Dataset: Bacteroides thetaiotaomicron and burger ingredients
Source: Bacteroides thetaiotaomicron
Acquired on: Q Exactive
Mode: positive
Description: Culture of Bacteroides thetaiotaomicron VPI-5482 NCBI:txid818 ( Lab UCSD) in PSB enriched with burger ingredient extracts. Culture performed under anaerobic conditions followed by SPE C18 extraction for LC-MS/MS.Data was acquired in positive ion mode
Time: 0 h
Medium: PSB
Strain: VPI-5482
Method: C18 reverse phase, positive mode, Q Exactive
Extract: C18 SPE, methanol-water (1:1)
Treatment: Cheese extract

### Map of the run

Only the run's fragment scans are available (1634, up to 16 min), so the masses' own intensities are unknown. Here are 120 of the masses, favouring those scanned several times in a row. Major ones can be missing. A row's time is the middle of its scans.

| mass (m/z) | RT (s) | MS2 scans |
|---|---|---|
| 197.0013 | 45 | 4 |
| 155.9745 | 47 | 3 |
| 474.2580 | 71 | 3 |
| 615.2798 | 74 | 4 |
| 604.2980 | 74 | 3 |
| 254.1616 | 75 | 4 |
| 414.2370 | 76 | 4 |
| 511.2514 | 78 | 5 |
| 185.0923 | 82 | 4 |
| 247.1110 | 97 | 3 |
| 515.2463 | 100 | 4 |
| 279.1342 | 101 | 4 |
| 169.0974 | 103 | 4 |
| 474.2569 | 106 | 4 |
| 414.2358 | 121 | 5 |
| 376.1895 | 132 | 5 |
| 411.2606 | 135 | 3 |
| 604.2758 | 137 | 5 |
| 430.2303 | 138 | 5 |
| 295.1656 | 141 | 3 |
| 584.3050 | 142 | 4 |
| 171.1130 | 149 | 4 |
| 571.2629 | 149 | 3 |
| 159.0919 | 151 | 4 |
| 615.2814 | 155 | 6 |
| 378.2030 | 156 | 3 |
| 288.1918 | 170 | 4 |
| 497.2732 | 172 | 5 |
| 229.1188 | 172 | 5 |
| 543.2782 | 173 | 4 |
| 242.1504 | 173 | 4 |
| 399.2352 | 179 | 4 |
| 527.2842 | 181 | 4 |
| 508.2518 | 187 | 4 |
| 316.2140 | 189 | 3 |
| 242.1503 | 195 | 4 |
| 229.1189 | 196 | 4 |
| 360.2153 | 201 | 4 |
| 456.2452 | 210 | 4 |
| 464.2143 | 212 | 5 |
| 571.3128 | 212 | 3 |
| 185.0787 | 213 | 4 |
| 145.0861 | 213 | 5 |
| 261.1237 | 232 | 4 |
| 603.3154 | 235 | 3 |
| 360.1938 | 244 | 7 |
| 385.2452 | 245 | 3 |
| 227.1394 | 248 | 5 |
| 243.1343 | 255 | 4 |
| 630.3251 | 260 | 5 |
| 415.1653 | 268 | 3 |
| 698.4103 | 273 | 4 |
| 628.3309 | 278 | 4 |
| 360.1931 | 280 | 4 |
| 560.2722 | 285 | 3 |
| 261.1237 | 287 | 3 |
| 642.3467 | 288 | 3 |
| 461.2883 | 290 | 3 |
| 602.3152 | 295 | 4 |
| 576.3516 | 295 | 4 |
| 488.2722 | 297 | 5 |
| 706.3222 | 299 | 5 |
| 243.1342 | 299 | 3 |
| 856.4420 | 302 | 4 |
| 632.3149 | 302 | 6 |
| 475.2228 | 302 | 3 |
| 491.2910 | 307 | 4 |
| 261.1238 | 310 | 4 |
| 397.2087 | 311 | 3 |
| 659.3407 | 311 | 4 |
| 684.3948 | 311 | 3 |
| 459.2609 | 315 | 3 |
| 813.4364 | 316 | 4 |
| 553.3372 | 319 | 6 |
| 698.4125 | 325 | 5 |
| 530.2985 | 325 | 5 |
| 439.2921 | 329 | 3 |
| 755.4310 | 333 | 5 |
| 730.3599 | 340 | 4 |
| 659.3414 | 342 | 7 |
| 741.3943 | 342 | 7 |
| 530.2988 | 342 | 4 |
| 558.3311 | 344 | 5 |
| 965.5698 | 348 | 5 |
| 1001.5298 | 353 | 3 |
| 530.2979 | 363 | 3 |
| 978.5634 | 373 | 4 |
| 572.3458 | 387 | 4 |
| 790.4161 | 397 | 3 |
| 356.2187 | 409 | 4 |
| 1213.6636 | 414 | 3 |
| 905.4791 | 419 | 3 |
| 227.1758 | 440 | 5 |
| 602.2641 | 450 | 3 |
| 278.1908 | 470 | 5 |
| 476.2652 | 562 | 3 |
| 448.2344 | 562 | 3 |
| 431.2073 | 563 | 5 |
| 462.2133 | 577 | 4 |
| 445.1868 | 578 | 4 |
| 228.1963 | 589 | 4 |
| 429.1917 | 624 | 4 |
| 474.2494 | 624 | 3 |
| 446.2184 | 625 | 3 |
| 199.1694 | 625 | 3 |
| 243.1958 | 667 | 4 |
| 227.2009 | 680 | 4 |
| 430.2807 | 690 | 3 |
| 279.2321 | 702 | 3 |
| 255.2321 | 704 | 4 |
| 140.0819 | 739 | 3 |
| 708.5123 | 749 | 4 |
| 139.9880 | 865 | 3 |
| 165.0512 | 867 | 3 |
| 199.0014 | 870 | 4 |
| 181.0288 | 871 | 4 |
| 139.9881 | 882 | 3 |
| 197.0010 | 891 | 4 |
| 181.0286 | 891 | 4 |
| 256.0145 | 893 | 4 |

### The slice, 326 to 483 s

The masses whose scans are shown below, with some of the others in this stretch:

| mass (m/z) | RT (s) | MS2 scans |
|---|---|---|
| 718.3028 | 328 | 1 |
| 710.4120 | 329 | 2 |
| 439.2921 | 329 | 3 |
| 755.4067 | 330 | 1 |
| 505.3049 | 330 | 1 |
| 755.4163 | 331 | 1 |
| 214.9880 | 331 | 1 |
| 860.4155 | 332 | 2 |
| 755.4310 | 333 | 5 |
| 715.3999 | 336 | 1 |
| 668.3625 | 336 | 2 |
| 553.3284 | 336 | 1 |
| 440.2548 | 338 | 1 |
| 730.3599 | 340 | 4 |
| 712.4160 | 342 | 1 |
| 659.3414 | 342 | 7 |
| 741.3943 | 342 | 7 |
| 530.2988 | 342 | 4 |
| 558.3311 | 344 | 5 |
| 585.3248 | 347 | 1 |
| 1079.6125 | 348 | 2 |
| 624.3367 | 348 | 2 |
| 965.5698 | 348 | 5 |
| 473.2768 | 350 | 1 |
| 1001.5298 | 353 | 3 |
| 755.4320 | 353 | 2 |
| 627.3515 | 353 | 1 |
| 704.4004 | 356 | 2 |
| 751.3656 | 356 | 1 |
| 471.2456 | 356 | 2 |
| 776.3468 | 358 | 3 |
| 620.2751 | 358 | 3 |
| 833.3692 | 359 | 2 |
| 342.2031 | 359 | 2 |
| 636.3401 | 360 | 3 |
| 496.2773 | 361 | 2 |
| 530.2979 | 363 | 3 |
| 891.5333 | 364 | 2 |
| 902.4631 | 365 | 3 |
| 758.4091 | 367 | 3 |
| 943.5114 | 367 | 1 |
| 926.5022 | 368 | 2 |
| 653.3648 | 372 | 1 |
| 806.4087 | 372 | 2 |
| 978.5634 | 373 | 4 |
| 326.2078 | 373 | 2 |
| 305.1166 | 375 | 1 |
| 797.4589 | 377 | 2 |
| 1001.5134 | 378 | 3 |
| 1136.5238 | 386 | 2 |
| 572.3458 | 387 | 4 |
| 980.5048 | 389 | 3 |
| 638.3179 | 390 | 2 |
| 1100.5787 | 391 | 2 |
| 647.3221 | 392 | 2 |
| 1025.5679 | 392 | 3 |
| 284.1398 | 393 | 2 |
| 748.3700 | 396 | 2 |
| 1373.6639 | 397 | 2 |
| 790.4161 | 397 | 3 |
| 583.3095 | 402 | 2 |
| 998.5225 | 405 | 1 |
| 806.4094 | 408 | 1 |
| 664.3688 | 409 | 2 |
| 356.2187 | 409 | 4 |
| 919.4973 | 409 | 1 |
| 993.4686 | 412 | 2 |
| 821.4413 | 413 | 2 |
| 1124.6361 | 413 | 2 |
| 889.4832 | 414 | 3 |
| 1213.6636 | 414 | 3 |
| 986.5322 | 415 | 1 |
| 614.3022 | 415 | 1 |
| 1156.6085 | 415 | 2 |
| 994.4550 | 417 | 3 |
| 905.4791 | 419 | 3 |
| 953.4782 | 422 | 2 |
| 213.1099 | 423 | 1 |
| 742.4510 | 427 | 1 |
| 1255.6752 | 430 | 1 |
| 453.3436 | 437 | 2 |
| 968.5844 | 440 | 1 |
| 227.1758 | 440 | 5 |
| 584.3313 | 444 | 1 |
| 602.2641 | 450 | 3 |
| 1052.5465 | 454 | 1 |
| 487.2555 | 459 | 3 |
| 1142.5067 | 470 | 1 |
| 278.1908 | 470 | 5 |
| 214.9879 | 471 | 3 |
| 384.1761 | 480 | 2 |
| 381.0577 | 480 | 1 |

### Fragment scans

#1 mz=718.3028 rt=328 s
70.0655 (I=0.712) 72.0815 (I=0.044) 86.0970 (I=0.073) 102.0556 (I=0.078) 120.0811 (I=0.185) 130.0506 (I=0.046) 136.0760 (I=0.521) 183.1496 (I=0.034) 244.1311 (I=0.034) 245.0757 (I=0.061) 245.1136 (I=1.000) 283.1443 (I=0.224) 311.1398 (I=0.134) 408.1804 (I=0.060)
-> Fragments with one fitting formula: 136.0760 C8H10NO+, 120.0811 C8H10N+, 102.0556 C4H8NO2+, 86.0970 C5H12N+, 70.0655 C4H8N+. No confident formula. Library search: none.

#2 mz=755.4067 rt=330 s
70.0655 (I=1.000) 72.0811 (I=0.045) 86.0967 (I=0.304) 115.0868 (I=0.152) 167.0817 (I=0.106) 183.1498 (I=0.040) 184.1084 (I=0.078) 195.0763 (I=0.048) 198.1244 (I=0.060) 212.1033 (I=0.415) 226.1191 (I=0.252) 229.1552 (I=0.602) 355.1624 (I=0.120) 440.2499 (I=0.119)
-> Fragments with one fitting formula: 167.0817 C8H11N2O2+, 115.0868 C5H11N2O+, 86.0967 C5H12N+, 70.0655 C4H8N+. No confident formula. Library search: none.

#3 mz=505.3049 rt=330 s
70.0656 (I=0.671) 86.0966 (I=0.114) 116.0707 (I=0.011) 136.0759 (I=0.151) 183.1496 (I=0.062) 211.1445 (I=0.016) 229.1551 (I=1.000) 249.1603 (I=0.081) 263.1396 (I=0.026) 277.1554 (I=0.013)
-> Tentatively CCC(C)C(NC(=O)C1CCCN1C(=O)C(NC(=O)C(N)Cc1ccc(O)cc1)C(C)CC)C(=O)O or a related isomer (C26H40N4O6, [M+H]+). (p = 0.53).
Peak formulas, by exact mass:
- 249.1603: C14H21N2O2+
- 229.1551: C11H21N2O3+
- 183.1496: C10H19N2O+
- 136.0759: C8H10NO+
- 86.0966: C5H12N+
- 70.0656: C4H8N+

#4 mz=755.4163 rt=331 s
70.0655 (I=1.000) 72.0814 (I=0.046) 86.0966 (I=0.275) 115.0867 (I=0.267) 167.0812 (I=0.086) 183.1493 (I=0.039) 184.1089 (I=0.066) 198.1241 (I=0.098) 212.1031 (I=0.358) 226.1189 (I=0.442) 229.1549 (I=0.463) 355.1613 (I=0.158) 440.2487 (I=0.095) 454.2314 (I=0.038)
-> Fragments with one fitting formula: 115.0867 C5H11N2O+, 86.0966 C5H12N+, 70.0655 C4H8N+. No confident formula. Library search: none.

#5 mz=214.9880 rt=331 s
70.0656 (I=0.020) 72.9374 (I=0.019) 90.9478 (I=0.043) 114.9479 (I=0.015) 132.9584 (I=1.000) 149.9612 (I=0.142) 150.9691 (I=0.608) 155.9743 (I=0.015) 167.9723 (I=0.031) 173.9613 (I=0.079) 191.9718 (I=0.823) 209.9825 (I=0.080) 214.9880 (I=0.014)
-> Reads as inorganic or metal-containing ion. (p = 0.80)

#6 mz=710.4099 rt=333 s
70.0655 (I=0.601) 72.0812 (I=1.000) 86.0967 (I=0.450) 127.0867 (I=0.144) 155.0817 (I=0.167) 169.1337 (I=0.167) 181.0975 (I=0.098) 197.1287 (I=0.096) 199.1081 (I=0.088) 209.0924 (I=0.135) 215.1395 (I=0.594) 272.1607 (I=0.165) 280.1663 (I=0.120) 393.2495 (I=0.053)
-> [M+H]+ of C33H55N7O10; probably CC(C)CC(NC(=O)C(NC(=O)C1CCCN1C(=O)C(N)CCC(=O)O)C(C)C)C(=O)NCC(=O)N1CCCC1C(=O)NC(C(=O)O)C(C)C or a near isomer. (p = 0.74).
Peak formulas, by exact mass:
- 280.1663: C14H22N3O3+
- 272.1607: C12H22N3O4+
- 215.1395: C10H19N2O3+
- 209.0924: C10H13N2O3+
- 199.1081: C9H15N2O3+
- 197.1287: C10H17N2O2+
- 181.0975: C9H13N2O2+
- 169.1337: C9H17N2O+
- 155.0817: C7H11N2O2+
- 127.0867: C6H11N2O+
- 86.0967: C5H12N+
- 72.0812: C4H10N+
- 70.0655: C4H8N+

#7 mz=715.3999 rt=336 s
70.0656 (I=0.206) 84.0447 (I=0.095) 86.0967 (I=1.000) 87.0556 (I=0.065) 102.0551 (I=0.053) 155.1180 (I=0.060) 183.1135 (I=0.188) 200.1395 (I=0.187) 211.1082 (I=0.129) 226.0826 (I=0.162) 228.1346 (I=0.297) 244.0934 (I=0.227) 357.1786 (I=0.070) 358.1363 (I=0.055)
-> Likely formula C31H54N8O11 ([M+H]+, ion C31H55N8O11+). (p = 0.71).
Peak formulas, by exact mass:
- 228.1346: C10H18N3O3+
- 226.0826: C9H12N3O4+
- 211.1082: C10H15N2O3+
- 200.1395: C9H18N3O2+
- 183.1135: C9H15N2O2+
- 155.1180: C8H15N2O+
- 102.0551: C4H8NO2+
- 87.0556: C3H7N2O+
- 86.0967: C5H12N+
- 84.0447: C4H6NO+
- 70.0656: C4H8N+

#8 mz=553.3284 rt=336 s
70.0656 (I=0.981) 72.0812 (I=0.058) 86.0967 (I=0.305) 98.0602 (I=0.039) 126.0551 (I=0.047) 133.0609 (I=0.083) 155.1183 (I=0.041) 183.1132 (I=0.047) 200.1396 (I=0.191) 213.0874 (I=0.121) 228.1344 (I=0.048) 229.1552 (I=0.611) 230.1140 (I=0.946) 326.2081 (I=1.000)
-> Fragments with one fitting formula: 86.0967 C5H12N+, 72.0812 C4H10N+, 70.0656 C4H8N+. No confident formula. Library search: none.

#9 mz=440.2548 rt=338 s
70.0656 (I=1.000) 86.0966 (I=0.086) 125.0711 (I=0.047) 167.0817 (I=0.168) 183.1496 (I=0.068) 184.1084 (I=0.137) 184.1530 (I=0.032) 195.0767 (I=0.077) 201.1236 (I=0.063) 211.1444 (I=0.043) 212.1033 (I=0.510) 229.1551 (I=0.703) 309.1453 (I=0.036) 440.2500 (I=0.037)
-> Candidate ion formulas, none certain: C25H34N3O4+ 0.63. If right, neutral C25H33N3O4, [M+H]+. If C25H34N3O4+: assigned ions: 229.1551 C11H21N2O3+, 212.1033 C9H14N3O3+, 211.1444 C11H19N2O2+, 201.1236 C9H17N2O3+, 195.0767 C9H11N2O3+, 184.1084 C8H14N3O2+, 183.1496 C10H19N2O+, 167.0817 C8H11N2O2+, 125.0711 C6H9N2O+, 86.0966 C5H12N+, 70.0656 C4H8N+. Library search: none.

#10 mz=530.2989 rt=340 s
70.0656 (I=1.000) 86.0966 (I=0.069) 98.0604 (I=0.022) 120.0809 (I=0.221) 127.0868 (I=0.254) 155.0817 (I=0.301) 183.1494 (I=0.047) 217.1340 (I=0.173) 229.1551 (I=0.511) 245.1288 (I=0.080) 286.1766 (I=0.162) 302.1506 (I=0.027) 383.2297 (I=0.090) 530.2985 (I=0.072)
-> Tentatively CCC(C)C(NC(=O)C1CCCN1C(=O)CNC(=O)C1CCCN1C(=O)C(N)Cc1ccccc1)C(=O)O or a related isomer (C27H39N5O6, [M+H]+). (p = 0.53). Class: Polypeptides.
Possible structures for C27H39N5O6 [M+H]+ (probability):
- CCC(C)C(NC(=O)C1CCCN1C(=O)CNC(=O)C1CCCN1C(=O)C(N)Cc1ccccc1)C(=O)O (0.40)
- CC(C)CC(NC(=O)C1CCCN1C(=O)CNC(=O)C1CCCN1C(=O)C(N)Cc1ccccc1)C(=O)O (in silico) (0.04)
- other (0.56)
Peak formulas, by exact mass:
- 530.2985: C27H40N5O6+ (precursor)
- 383.2297: C18H31N4O5+
- 286.1766: C13H24N3O4+
- 245.1288: C14H17N2O2+
- 229.1551: C11H21N2O3+
- 217.1340: C13H17N2O+
- 183.1494: C10H19N2O+
- 155.0817: C7H11N2O2+
- 127.0868: C6H11N2O+
- 120.0809: C8H10N+
- 86.0966: C5H12N+
- 70.0656: C4H8N+

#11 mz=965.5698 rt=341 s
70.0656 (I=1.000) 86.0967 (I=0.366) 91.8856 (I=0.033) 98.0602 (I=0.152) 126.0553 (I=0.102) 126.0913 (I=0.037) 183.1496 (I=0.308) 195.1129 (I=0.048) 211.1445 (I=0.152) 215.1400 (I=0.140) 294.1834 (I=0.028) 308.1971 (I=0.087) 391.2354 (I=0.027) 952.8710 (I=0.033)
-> Best ion formula, uncertain: C45H77N10O13+. (p = 0.61).
Possible structures for C45H76N10O13 [M+H]+ (probability):
- CCC(C)C(N)C(=O)N1CCCC1C(=O)N1CCCC1C(=O)NC(CC(C)C)C(=O)NC(C(=O)NC(CCC(N)=O)C(=O)NC(C(=O)N1CCCC1C(=O)NC(C(=O)O)C(C)C)C(C)O)C(C)O (0.12)
- other (0.88)
Peak formulas, by exact mass:
- 308.1971: C16H26N3O3+
- 215.1400: C10H19N2O3+
- 211.1445: C11H19N2O2+
- 195.1129: C10H15N2O2+
- 183.1496: C10H19N2O+
- 126.0553: C6H8NO2+
- 98.0602: C5H8NO+
- 86.0967: C5H12N+
- 70.0656: C4H8N+

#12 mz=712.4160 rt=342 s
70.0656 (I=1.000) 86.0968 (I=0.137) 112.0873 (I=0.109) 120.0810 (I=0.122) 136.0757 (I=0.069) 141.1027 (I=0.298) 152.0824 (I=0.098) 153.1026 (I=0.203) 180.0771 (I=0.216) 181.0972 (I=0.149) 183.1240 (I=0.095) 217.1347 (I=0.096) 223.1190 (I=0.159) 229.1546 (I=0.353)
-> Best ion formula, uncertain: C33H56N7O10+. The selected precursor is its M+2 isotope peak. (p = 0.57)

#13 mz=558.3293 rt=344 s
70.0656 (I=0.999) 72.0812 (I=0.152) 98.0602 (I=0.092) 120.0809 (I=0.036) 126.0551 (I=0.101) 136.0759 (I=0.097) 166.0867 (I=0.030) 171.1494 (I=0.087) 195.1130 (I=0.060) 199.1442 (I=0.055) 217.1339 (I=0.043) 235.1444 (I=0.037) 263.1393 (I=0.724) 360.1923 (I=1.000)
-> [M+H]+ of C29H43N5O6; probably CC(C)C(N)C(=O)NC(C(=O)N1CCCC1C(=O)N1CCCC1C(=O)NC(Cc1ccccc1)C(=O)O)C(C)C or a near isomer. (p = 0.77).
Peak formulas, by exact mass:
- 360.1923: C19H26N3O4+
- 263.1393: C14H19N2O3+
- 217.1339: C13H17N2O+
- 199.1442: C10H19N2O2+
- 195.1130: C10H15N2O2+
- 171.1494: C9H19N2O+
- 136.0759: C8H10NO+
- 126.0551: C6H8NO2+
- 98.0602: C5H8NO+
- 72.0812: C4H10N+
- 70.0656: C4H8N+

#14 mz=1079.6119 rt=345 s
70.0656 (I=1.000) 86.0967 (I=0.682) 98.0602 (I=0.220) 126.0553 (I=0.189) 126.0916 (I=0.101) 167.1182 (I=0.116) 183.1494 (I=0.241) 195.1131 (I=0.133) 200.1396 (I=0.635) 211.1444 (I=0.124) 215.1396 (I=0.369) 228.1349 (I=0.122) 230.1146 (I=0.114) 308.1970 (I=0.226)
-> Tentatively CCC(C)C(NC(=O)C(N)CC(N)=O)C(=O)N1CCCC1C(=O)N1CCCC1C(=O)NC(CC(C)C)C(=O)NC(C(=O)NC(CCC(N)=O)C(=O)NC(C(=O)N1CCCC1C(=O)NC(C(=O)O)C(C)C)C(C)O)C(C)O or a related isomer (C49H82N12O15, [M+H]+). (p = 0.52).
Possible structures for C49H82N12O15 [M+H]+ (probability):
- CCC(C)C(NC(=O)C(N)CC(N)=O)C(=O)N1CCCC1C(=O)N1CCCC1C(=O)NC(CC(C)C)C(=O)NC(C(=O)NC(CCC(N)=O)C(=O)NC(C(=O)N1CCCC1C(=O)NC(C(=O)O)C(C)C)C(C)O)C(C)O (0.25)
- other (0.75)
Peak formulas, by exact mass:
- 308.1970: C16H26N3O3+
- 228.1349: C10H18N3O3+
- 215.1396: C10H19N2O3+
- 211.1444: C11H19N2O2+
- 200.1396: C9H18N3O2+
- 195.1131: C10H15N2O2+
- 183.1494: C10H19N2O+
- 167.1182: C9H15N2O+
- 126.0916: C7H12NO+
- 126.0553: C6H8NO2+
- 98.0602: C5H8NO+
- 86.0967: C5H12N+
- 70.0656: C4H8N+

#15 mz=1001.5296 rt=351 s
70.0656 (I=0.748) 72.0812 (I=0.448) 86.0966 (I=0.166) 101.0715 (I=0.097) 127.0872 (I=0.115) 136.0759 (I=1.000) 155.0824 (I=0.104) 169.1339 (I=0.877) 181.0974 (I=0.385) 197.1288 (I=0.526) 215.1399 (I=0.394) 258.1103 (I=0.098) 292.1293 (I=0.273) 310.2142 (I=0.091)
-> [M+H]+ of C47H72N10O14; probably CC(C)CC(NC(=O)C(NC(=O)C1CCCN1C(=O)C(CCC(=O)O)NC(=O)C(CCC(N)=O)NC(=O)C(N)Cc1ccc(O)cc1)C(C)C)C(=O)NCC(=O)N1CCCC1C(=O)NC(C(=O)O)C(C)C or a near isomer. (p = 0.74).
Peak formulas, by exact mass:
- 292.1293: C14H18N3O4+
- 258.1103: C11H12N7O+
- 215.1399: C10H19N2O3+
- 197.1288: C10H17N2O2+
- 181.0974: C9H13N2O2+
- 169.1339: C9H17N2O+
- 155.0824: C7H11N2O2+
- 136.0759: C8H10NO+
- 127.0872: C6H11N2O+
- 101.0715: C4H9N2O+
- 86.0966: C5H12N+
- 72.0812: C4H10N+
- 70.0656: C4H8N+

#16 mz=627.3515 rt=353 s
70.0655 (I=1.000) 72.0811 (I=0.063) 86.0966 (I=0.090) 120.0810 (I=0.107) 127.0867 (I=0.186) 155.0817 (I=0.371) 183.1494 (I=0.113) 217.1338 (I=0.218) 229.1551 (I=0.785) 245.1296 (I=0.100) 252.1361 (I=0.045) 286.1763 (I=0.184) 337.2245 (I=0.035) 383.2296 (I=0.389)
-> [M+H]+ of C32H46N6O7; probably Isoleucine, L-prolyl-phenylalanyl-prolylglycyl-prolyl-, CCC(C)C(NC(=O)C1CCCN1C(=O)CNC(=O)C1CCCN1C(=O)C(Cc1ccccc1)NC(=O)C1CCCN1)C(=O)O or a near isomer. (p = 0.74).
Peak formulas, by exact mass:
- 383.2296: C18H31N4O5+
- 286.1763: C13H24N3O4+
- 245.1296: C14H17N2O2+
- 229.1551: C11H21N2O3+
- 217.1338: C13H17N2O+
- 183.1494: C10H19N2O+
- 155.0817: C7H11N2O2+
- 127.0867: C6H11N2O+
- 120.0810: C8H10N+
- 86.0966: C5H12N+
- 72.0811: C4H10N+
- 70.0655: C4H8N+

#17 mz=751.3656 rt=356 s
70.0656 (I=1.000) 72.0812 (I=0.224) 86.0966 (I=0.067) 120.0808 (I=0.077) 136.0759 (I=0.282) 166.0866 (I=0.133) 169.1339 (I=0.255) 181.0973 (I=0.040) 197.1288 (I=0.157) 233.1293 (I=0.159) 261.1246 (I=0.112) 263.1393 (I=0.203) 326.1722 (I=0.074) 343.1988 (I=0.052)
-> Tentatively CC(C)C(NC(=O)C1CCCN1C(=O)C(N)Cc1ccc(O)cc1)C(=O)NC(CCC(=O)O)C(=O)N1CCCC1C(=O)NC(Cc1ccccc1)C(=O)O or a related isomer (C38H50N6O10, [M+H]+). (p = 0.63).
Peak formulas, by exact mass:
- 343.1988: C15H27N4O5+
- 326.1722: C15H24N3O5+
- 263.1393: C14H19N2O3+
- 261.1246: C14H17N2O3+
- 233.1293: C13H17N2O2+
- 197.1288: C10H17N2O2+
- 181.0973: C9H13N2O2+
- 169.1339: C9H17N2O+
- 166.0866: C9H12NO2+
- 136.0759: C8H10NO+
- 120.0808: C8H10N+
- 86.0966: C5H12N+
- 72.0812: C4H10N+
- 70.0656: C4H8N+

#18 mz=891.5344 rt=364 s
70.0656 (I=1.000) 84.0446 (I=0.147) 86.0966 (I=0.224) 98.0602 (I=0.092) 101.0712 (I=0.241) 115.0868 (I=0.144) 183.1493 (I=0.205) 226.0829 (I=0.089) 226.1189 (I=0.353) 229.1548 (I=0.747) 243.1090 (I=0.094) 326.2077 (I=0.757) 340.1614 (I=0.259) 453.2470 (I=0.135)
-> Tentatively CCC(C)C(NC(=O)C(CC(N)=O)NC(=O)C(CCC(N)=O)NC(=O)C1CCCN1C(=O)C(N)CC(C)C)C(=O)N1CCCC1C(=O)N1CCCC1C(=O)NC(CC(C)C)C(=O)O or a related isomer (C42H70N10O11, [M+H]+). (p = 0.52).
Possible structures for C42H70N10O11 [M+H]+ (probability):
- CCC(C)C(NC(=O)C(CC(N)=O)NC(=O)C(CCC(N)=O)NC(=O)C1CCCN1C(=O)C(N)CC(C)C)C(=O)N1CCCC1C(=O)N1CCCC1C(=O)NC(CC(C)C)C(=O)O (0.35)
- other (0.65)
Peak formulas, by exact mass:
- 326.2077: C16H28N3O4+
- 243.1090: C9H15N4O4+
- 229.1548: C11H21N2O3+
- 226.1189: C10H16N3O3+
- 183.1493: C10H19N2O+
- 115.0868: C5H11N2O+
- 101.0712: C4H9N2O+
- 98.0602: C5H8NO+
- 86.0966: C5H12N+
- 84.0446: C4H6NO+
- 70.0656: C4H8N+

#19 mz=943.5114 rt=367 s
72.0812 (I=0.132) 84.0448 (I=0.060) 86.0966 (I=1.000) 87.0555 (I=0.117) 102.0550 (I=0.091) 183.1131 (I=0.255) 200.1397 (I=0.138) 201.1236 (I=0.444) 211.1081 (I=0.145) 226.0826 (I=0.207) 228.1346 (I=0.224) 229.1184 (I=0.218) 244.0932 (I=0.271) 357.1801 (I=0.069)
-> Best ion formula, uncertain: C41H71N10O15+. (p = 0.75).
Peak formulas, by exact mass:
- 244.0932: C9H14N3O5+
- 229.1184: C10H17N2O4+
- 228.1346: C10H18N3O3+
- 226.0826: C9H12N3O4+
- 211.1081: C10H15N2O3+
- 201.1236: C9H17N2O3+
- 200.1397: C9H18N3O2+
- 183.1131: C9H15N2O2+
- 102.0550: C4H8NO2+
- 87.0555: C3H7N2O+
- 86.0966: C5H12N+
- 84.0448: C4H6NO+
- 72.0812: C4H10N+

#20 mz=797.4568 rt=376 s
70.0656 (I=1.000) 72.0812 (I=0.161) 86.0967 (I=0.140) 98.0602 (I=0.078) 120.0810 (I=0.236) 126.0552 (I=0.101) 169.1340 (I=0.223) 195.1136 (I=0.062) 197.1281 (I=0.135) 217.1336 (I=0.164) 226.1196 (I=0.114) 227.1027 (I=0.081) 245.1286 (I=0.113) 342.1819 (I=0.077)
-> Likely formula C40H60N8O9 ([M+H]+, ion C40H61N8O9+). (p = 0.80).
Possible structures for C40H60N8O9 [M+H]+ (probability):
- CC(C)CC(NC(=O)C(Cc1ccccc1)NC(=O)C1CCCN1C(=O)C1CCCN1C(=O)C(N)C(C)C)C(=O)NC(CCC(N)=O)C(=O)N1CCCC1C(=O)O (0.48)
- other (0.52)
Peak formulas, by exact mass:
- 342.1819: C19H24N3O3+
- 245.1286: C14H17N2O2+
- 227.1027: C10H15N2O4+
- 226.1196: C10H16N3O3+
- 217.1336: C13H17N2O+
- 197.1281: C10H17N2O2+
- 195.1136: C10H15N2O2+
- 169.1340: C9H17N2O+
- 126.0552: C6H8NO2+
- 120.0810: C8H10N+
- 98.0602: C5H8NO+
- 86.0967: C5H12N+
- 72.0812: C4H10N+
- 70.0656: C4H8N+

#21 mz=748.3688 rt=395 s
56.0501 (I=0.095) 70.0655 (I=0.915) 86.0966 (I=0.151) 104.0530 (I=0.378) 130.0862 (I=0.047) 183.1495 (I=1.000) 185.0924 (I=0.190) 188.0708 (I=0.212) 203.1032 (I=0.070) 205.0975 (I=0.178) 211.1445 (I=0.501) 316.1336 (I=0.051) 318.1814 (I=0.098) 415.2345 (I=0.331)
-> Tentatively CSCCC(NC(=O)C(NC(=O)C(N)C(C)O)C(C)O)C(=O)N1CCCC1C(=O)NC(CC(C)C)C(=O)NC(Cc1c[nH]c2ccccc12)C(=O)O or a related isomer (C35H53N7O9S, [M+H]+). (p = 0.51).
Possible structures for C35H53N7O9S [M+H]+ (probability):
- CSCCC(NC(=O)C(NC(=O)C(N)C(C)O)C(C)O)C(=O)N1CCCC1C(=O)NC(CC(C)C)C(=O)NC(Cc1c[nH]c2ccccc12)C(=O)O (0.33)
- other (0.67)
Peak formulas, by exact mass:
- 318.1814: C17H24N3O3+
- 211.1445: C11H19N2O2+
- 205.0975: C11H13N2O2+
- 203.1032: C8H15N2O4+
- 185.0924: C8H13N2O3+
- 183.1495: C10H19N2O+
- 130.0862: C6H12NO2+
- 104.0530: C4H10NS+
- 86.0966: C5H12N+
- 70.0655: C4H8N+
- 56.0501: C3H6N+

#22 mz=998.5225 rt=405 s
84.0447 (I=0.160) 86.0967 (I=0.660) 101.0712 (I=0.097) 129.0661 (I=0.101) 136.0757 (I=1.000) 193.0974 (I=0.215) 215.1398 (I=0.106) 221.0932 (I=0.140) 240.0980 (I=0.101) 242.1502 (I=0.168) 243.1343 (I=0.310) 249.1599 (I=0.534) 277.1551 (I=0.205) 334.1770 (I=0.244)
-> Likely formula C48H71N9O14 ([M+H]+, ion C48H72N9O14+). (p = 0.88).
Peak formulas, by exact mass:
- 277.1551: C15H21N2O3+
- 249.1599: C14H21N2O2+
- 243.1343: C11H19N2O4+
- 242.1502: C11H20N3O3+
- 240.0980: C10H14N3O4+
- 221.0932: C11H13N2O3+
- 215.1398: C10H19N2O3+
- 193.0974: C10H13N2O2+
- 136.0757: C8H10NO+
- 129.0661: C5H9N2O2+
- 101.0712: C4H9N2O+
- 86.0967: C5H12N+
- 84.0447: C4H6NO+

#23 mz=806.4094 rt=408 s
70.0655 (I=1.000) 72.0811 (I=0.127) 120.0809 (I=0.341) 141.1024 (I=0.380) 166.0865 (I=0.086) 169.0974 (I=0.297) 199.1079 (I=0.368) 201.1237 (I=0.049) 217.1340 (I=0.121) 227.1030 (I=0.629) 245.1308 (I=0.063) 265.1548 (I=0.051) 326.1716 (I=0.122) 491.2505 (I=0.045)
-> Tentatively CC(N)C(=O)N1CCCC1C(=O)NC(Cc1ccccc1)C(=O)N1CCCC1C(=O)NC(CCC(=O)O)C(=O)NC(C(=O)NC(Cc1ccccc1)C(=O)O)C(C)C or a related isomer (C41H55N7O10, [M+H]+). (p = 0.69).
Peak formulas, by exact mass:
- 491.2505: C24H35N4O7+
- 265.1548: C14H21N2O3+
- 227.1030: C10H15N2O4+
- 217.1340: C13H17N2O+
- 201.1237: C9H17N2O3+
- 199.1079: C9H15N2O3+
- 169.0974: C8H13N2O2+
- 166.0865: C9H12NO2+
- 141.1024: C7H13N2O+
- 120.0809: C8H10N+
- 72.0811: C4H10N+
- 70.0655: C4H8N+

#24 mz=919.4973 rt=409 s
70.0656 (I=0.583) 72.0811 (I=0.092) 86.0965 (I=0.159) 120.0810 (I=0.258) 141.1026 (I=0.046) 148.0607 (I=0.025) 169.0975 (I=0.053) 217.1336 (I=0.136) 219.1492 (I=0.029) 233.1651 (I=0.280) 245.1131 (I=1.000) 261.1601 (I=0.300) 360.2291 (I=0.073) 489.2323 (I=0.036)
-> Fragments with one fitting formula: 169.0975 C8H13N2O2+, 120.0810 C8H10N+, 86.0965 C5H12N+, 72.0811 C4H10N+, 70.0656 C4H8N+. No confident formula. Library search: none.

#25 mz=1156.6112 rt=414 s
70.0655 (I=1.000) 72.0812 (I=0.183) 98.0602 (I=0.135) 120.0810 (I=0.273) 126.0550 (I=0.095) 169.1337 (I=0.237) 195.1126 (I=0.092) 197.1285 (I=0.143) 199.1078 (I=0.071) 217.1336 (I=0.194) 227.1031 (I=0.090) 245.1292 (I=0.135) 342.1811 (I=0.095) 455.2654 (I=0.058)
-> Fragments with one fitting formula: 169.1337 C9H17N2O+, 126.0550 C6H8NO2+, 120.0810 C8H10N+, 98.0602 C5H8NO+, 72.0812 C4H10N+, 70.0655 C4H8N+. No confident formula. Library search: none.

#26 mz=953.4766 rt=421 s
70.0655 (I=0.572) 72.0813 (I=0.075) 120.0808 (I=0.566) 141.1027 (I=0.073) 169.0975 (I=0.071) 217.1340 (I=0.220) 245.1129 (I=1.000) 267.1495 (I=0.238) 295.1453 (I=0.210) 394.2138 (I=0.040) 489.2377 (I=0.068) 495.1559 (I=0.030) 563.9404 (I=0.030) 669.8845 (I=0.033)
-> Fragments with one fitting formula: 169.0975 C8H13N2O2+, 141.1027 C7H13N2O+, 120.0808 C8H10N+, 72.0813 C4H10N+, 70.0655 C4H8N+. No confident formula. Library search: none.

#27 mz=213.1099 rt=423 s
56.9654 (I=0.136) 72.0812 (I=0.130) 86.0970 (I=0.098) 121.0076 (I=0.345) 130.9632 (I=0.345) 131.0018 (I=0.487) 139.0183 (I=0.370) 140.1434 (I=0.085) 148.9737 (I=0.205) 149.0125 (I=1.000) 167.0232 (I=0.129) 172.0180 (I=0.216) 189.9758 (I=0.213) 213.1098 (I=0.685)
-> Composition C9H18NaO4+; not identified further. Another ion of the same compound would help confirm this. Some main peaks are unassigned, so the spectrum may be mixed.

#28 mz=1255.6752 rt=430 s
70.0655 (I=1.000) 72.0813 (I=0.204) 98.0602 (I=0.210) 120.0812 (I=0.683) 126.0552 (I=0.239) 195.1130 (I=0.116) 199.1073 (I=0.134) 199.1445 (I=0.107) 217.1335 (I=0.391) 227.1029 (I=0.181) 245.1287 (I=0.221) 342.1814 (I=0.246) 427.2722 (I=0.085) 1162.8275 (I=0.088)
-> Fragments with one fitting formula: 126.0552 C6H8NO2+, 120.0812 C8H10N+, 98.0602 C5H8NO+, 72.0813 C4H10N+, 70.0655 C4H8N+. No confident formula. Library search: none.

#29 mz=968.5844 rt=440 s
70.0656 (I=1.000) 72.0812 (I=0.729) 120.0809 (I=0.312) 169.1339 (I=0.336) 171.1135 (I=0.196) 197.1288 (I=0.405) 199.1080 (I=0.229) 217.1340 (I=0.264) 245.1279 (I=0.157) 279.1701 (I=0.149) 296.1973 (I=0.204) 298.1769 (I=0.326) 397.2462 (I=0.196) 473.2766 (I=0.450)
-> Tentatively CC(C)CC(NC(=O)C(Cc1ccccc1)NC(=O)C1CCCN1C(=O)C1CCCN1C(=O)C(NC(=O)C(NC(=O)C(NC(=O)C1CCCN1C(=O)C(N)C(C)O)C(C)C)C(C)C)C(C)C)C(=O)O or a related isomer (C49H77N9O11, [M+H]+). (p = 0.50).
Possible structures for C49H77N9O11 [M+H]+ (probability):
- CC(C)CC(NC(=O)C(Cc1ccccc1)NC(=O)C1CCCN1C(=O)C1CCCN1C(=O)C(NC(=O)C(NC(=O)C(NC(=O)C1CCCN1C(=O)C(N)C(C)O)C(C)C)C(C)C)C(C)C)C(=O)O (0.15)
- other (0.85)
Peak formulas, by exact mass:
- 296.1973: C15H26N3O3+
- 279.1701: C15H23N2O3+
- 245.1279: C14H17N2O2+
- 217.1340: C13H17N2O+
- 199.1080: C9H15N2O3+
- 197.1288: C10H17N2O2+
- 171.1135: C8H15N2O2+
- 169.1339: C9H17N2O+
- 120.0809: C8H10N+
- 72.0812: C4H10N+
- 70.0656: C4H8N+

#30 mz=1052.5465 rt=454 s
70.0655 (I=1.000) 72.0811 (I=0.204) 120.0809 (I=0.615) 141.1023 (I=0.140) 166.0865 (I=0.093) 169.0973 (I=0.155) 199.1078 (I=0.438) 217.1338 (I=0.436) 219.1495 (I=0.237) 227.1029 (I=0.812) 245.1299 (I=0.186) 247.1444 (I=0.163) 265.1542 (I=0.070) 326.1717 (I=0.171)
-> Tentatively CC(NC(=O)C(NC(=O)C(N)Cc1ccccc1)C(C)C)C(=O)N1CCCC1C(=O)NC(Cc1ccccc1)C(=O)N1CCCC1C(=O)NC(CCC(=O)O)C(=O)NC(C(=O)NC(Cc1ccccc1)C(=O)O)C(C)C or a related isomer (C55H73N9O12, [M+H]+). (p = 0.64).
Peak formulas, by exact mass:
- 265.1542: C14H21N2O3+
- 247.1444: C14H19N2O2+
- 245.1299: C14H17N2O2+
- 227.1029: C10H15N2O4+
- 219.1495: C13H19N2O+
- 217.1338: C13H17N2O+
- 199.1078: C9H15N2O3+
- 169.0973: C8H13N2O2+
- 166.0865: C9H12NO2+
- 141.1023: C7H13N2O+
- 120.0809: C8H10N+
- 72.0811: C4H10N+
- 70.0655: C4H8N+

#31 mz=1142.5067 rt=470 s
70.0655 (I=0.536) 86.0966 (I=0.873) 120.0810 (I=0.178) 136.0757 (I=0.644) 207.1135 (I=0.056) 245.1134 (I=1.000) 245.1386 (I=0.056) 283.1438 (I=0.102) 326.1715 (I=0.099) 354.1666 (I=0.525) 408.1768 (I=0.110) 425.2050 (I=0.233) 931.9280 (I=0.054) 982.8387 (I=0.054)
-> Fragments with one fitting formula: 136.0757 C8H10NO+, 120.0810 C8H10N+, 86.0966 C5H12N+, 70.0655 C4H8N+. No confident formula. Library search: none.

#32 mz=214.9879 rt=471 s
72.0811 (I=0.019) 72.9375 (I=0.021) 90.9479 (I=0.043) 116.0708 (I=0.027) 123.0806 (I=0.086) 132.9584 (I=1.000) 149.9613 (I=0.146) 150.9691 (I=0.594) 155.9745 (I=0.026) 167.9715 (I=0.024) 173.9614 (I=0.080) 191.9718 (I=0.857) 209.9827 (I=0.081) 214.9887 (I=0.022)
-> Reads as inorganic or metal-containing ion. (p = 0.80)

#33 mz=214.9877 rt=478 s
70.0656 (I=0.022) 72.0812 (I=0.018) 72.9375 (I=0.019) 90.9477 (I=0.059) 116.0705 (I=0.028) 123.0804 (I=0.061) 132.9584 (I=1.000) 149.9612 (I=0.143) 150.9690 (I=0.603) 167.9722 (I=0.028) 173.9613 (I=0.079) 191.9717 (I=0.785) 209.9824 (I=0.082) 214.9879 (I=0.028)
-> Reads as inorganic or metal-containing ion. (p = 0.80)

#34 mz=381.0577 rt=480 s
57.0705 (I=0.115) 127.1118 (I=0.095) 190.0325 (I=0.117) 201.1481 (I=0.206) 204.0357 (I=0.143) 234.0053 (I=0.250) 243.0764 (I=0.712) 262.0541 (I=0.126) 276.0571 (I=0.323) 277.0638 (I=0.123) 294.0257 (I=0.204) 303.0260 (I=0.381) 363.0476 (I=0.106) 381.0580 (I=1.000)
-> Likely formula C16H16N2O5S2 ([M+H]+, ion C16H17N2O5S2+). (p = 0.76).
Peak formulas, by exact mass:
- 381.0580: C16H17N2O5S2+ (precursor)
- 363.0476: C16H15N2O4S2+ (loss of H2O)
- 303.0260: C14H11N2O2S2+ (loss of C2H6O3)
- 294.0257: C13H12NO3S2+ (loss of C3H5NO2)
- 277.0638: C13H13N2O3S+
- 276.0571: C13H12N2O3S+•
- 262.0541: C13H12NO3S+
- 243.0764: C13H11N2O3+
- 234.0053: C11H8NOS2+
- 204.0357: C10H8N2OS+•
- 190.0325: C10H8NOS+
- 57.0705: C4H9+

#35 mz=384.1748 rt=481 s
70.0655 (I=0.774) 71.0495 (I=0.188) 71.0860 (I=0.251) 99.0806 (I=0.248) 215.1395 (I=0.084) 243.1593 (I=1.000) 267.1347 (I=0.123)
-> Fragments with one fitting formula: 99.0806 C6H11O+, 71.0860 C5H11+, 71.0495 C4H7O+, 70.0655 C4H8N+. Candidate ion formulas, none certain: C15H27N3NaO7+ 0.41. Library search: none.

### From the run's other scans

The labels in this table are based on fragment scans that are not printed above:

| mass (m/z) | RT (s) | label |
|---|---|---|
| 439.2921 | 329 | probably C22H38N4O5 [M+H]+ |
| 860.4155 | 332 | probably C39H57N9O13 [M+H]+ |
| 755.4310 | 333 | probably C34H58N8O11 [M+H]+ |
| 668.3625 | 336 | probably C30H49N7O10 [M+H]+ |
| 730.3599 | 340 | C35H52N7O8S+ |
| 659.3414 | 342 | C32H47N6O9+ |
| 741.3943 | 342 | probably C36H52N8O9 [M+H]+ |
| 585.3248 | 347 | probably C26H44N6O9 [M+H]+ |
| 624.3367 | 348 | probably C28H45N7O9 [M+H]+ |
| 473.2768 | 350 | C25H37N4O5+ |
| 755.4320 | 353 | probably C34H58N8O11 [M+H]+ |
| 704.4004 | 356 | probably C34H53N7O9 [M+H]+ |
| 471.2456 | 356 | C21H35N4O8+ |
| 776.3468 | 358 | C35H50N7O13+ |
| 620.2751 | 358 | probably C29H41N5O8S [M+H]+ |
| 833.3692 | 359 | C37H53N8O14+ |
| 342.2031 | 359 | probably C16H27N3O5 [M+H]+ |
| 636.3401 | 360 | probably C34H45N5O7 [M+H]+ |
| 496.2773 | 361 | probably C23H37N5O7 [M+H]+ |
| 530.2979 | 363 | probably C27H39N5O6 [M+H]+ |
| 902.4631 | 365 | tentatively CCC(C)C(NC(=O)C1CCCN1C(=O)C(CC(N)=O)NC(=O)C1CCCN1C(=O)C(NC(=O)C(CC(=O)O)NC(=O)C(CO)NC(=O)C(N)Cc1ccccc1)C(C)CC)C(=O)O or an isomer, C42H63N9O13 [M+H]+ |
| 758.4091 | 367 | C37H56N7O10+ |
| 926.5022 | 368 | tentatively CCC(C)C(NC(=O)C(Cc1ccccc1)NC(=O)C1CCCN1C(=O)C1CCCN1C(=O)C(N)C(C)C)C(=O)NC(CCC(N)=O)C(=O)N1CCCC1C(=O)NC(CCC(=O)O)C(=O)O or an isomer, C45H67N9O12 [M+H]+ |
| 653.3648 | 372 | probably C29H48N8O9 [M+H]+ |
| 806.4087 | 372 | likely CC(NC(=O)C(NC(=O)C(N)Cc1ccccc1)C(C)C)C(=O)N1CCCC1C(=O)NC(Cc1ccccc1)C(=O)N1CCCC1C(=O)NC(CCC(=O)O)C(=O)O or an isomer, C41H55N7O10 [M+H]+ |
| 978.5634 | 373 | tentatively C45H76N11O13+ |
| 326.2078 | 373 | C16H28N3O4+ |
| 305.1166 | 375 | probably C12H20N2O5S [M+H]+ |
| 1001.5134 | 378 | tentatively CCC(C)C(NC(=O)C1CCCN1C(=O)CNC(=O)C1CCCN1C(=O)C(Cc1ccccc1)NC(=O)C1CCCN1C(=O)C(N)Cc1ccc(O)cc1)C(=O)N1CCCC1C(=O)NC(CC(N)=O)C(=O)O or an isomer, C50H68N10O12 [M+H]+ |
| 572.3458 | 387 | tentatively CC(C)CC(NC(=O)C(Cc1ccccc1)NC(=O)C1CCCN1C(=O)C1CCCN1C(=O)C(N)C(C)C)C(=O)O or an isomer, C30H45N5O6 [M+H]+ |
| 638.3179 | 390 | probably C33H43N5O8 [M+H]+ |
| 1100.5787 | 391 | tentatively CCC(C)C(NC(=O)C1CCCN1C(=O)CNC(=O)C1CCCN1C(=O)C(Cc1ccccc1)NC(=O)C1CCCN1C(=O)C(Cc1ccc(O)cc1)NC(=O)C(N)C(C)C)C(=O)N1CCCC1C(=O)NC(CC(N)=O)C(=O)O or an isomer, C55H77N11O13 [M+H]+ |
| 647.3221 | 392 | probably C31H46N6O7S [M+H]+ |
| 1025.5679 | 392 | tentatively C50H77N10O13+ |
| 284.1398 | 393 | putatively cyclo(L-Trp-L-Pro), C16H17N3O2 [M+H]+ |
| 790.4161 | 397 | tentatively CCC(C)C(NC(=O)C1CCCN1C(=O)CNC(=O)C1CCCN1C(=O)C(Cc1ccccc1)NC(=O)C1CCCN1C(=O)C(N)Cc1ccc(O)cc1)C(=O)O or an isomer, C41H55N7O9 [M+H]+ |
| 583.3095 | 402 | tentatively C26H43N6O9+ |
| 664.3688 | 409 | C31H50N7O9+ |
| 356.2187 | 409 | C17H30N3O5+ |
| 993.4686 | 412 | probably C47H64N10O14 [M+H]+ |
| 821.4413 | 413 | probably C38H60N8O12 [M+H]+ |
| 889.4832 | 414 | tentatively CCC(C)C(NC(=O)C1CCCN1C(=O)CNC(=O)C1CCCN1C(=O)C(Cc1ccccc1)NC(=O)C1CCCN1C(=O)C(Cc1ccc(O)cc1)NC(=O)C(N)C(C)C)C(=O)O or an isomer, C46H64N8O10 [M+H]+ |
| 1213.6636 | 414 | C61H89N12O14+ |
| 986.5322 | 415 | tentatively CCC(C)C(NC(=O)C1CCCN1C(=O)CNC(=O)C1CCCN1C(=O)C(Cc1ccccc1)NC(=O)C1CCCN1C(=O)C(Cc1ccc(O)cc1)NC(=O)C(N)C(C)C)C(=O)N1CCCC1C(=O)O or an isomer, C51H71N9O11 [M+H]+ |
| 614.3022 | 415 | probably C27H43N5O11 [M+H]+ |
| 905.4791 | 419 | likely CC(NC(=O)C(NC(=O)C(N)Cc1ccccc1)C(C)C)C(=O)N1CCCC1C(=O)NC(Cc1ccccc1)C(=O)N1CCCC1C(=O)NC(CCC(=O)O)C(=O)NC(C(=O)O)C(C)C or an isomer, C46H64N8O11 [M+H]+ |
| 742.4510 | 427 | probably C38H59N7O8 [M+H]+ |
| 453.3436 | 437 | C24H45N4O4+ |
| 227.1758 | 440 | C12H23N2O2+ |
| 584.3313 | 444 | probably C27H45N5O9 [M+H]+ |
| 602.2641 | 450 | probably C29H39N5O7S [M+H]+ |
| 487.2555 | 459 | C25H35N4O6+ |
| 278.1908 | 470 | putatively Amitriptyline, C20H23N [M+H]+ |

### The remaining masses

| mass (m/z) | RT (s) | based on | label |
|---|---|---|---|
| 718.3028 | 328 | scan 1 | no label |
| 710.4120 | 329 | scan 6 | likely CC(C)CC(NC(=O)C(NC(=O)C1CCCN1C(=O)C(N)CCC(=O)O)C(C)C)C(=O)NCC(=O)N1CCCC1C(=O)NC(C(=O)O)C(C)C or an isomer, C33H55N7O10 [M+H]+ |
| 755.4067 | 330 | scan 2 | no label |
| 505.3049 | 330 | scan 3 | tentatively CCC(C)C(NC(=O)C1CCCN1C(=O)C(NC(=O)C(N)Cc1ccc(O)cc1)C(C)CC)C(=O)O or an isomer, C26H40N4O6 [M+H]+ |
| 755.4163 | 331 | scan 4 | no label |
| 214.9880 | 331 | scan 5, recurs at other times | probably an inorganic or metal-containing ion (perhaps background, or a peak's tail) |
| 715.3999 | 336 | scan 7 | probably C31H54N8O11 [M+H]+ |
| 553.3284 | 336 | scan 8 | no label |
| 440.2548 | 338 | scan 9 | no label |
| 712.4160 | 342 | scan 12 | perhaps an isotope peak of C33H56N7O10+ |
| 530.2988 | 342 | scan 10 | tentatively CCC(C)C(NC(=O)C1CCCN1C(=O)CNC(=O)C1CCCN1C(=O)C(N)Cc1ccccc1)C(=O)O or an isomer, C27H39N5O6 [M+H]+ |
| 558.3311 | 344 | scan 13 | likely CC(C)C(N)C(=O)NC(C(=O)N1CCCC1C(=O)N1CCCC1C(=O)NC(Cc1ccccc1)C(=O)O)C(C)C or an isomer, C29H43N5O6 [M+H]+ |
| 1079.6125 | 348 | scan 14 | tentatively CCC(C)C(NC(=O)C(N)CC(N)=O)C(=O)N1CCCC1C(=O)N1CCCC1C(=O)NC(CC(C)C)C(=O)NC(C(=O)NC(CCC(N)=O)C(=O)NC(C(=O)N1CCCC1C(=O)NC(C(=O)O)C(C)C)C(C)O)C(C)O or an isomer, C49H82N12O15 [M+H]+ |
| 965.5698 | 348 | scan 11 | tentatively C45H77N10O13+ |
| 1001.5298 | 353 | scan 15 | likely CC(C)CC(NC(=O)C(NC(=O)C1CCCN1C(=O)C(CCC(=O)O)NC(=O)C(CCC(N)=O)NC(=O)C(N)Cc1ccc(O)cc1)C(C)C)C(=O)NCC(=O)N1CCCC1C(=O)NC(C(=O)O)C(C)C or an isomer, C47H72N10O14 [M+H]+ |
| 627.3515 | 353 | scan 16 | likely Isoleucine, L-prolyl-phenylalanyl-prolylglycyl-prolyl- or an isomer, C32H46N6O7 [M+H]+ |
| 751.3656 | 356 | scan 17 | tentatively CC(C)C(NC(=O)C1CCCN1C(=O)C(N)Cc1ccc(O)cc1)C(=O)NC(CCC(=O)O)C(=O)N1CCCC1C(=O)NC(Cc1ccccc1)C(=O)O or an isomer, C38H50N6O10 [M+H]+ |
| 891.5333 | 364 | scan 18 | tentatively CCC(C)C(NC(=O)C(CC(N)=O)NC(=O)C(CCC(N)=O)NC(=O)C1CCCN1C(=O)C(N)CC(C)C)C(=O)N1CCCC1C(=O)N1CCCC1C(=O)NC(CC(C)C)C(=O)O or an isomer, C42H70N10O11 [M+H]+ |
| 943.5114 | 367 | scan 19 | tentatively C41H71N10O15+ |
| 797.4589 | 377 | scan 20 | probably C40H60N8O9 [M+H]+ |
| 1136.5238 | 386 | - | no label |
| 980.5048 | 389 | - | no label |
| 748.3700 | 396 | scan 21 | tentatively CSCCC(NC(=O)C(NC(=O)C(N)C(C)O)C(C)O)C(=O)N1CCCC1C(=O)NC(CC(C)C)C(=O)NC(Cc1c[nH]c2ccccc12)C(=O)O or an isomer, C35H53N7O9S [M+H]+ |
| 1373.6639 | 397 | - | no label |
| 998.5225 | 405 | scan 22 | probably C48H71N9O14 [M+H]+ |
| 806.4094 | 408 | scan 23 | tentatively CC(N)C(=O)N1CCCC1C(=O)NC(Cc1ccccc1)C(=O)N1CCCC1C(=O)NC(CCC(=O)O)C(=O)NC(C(=O)NC(Cc1ccccc1)C(=O)O)C(C)C or an isomer, C41H55N7O10 [M+H]+ |
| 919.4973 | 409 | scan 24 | no label |
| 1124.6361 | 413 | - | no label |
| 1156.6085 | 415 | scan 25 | no label |
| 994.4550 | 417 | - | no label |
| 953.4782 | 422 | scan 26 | no label |
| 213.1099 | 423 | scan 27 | probably C9H18NaO4+ (the spectrum may be mixed) |
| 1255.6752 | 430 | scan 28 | no label |
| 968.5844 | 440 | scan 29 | tentatively CC(C)CC(NC(=O)C(Cc1ccccc1)NC(=O)C1CCCN1C(=O)C1CCCN1C(=O)C(NC(=O)C(NC(=O)C(NC(=O)C1CCCN1C(=O)C(N)C(C)O)C(C)C)C(C)C)C(C)C)C(=O)O or an isomer, C49H77N9O11 [M+H]+ |
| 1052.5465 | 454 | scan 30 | tentatively CC(NC(=O)C(NC(=O)C(N)Cc1ccccc1)C(C)C)C(=O)N1CCCC1C(=O)NC(Cc1ccccc1)C(=O)N1CCCC1C(=O)NC(CCC(=O)O)C(=O)NC(C(=O)NC(Cc1ccccc1)C(=O)O)C(C)C or an isomer, C55H73N9O12 [M+H]+ |
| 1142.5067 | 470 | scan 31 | no label |
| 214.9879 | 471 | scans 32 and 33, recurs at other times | probably an inorganic or metal-containing ion (perhaps background, or a peak's tail) |
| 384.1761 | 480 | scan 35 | no label |
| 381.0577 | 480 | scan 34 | probably C16H16N2O5S2 [M+H]+ |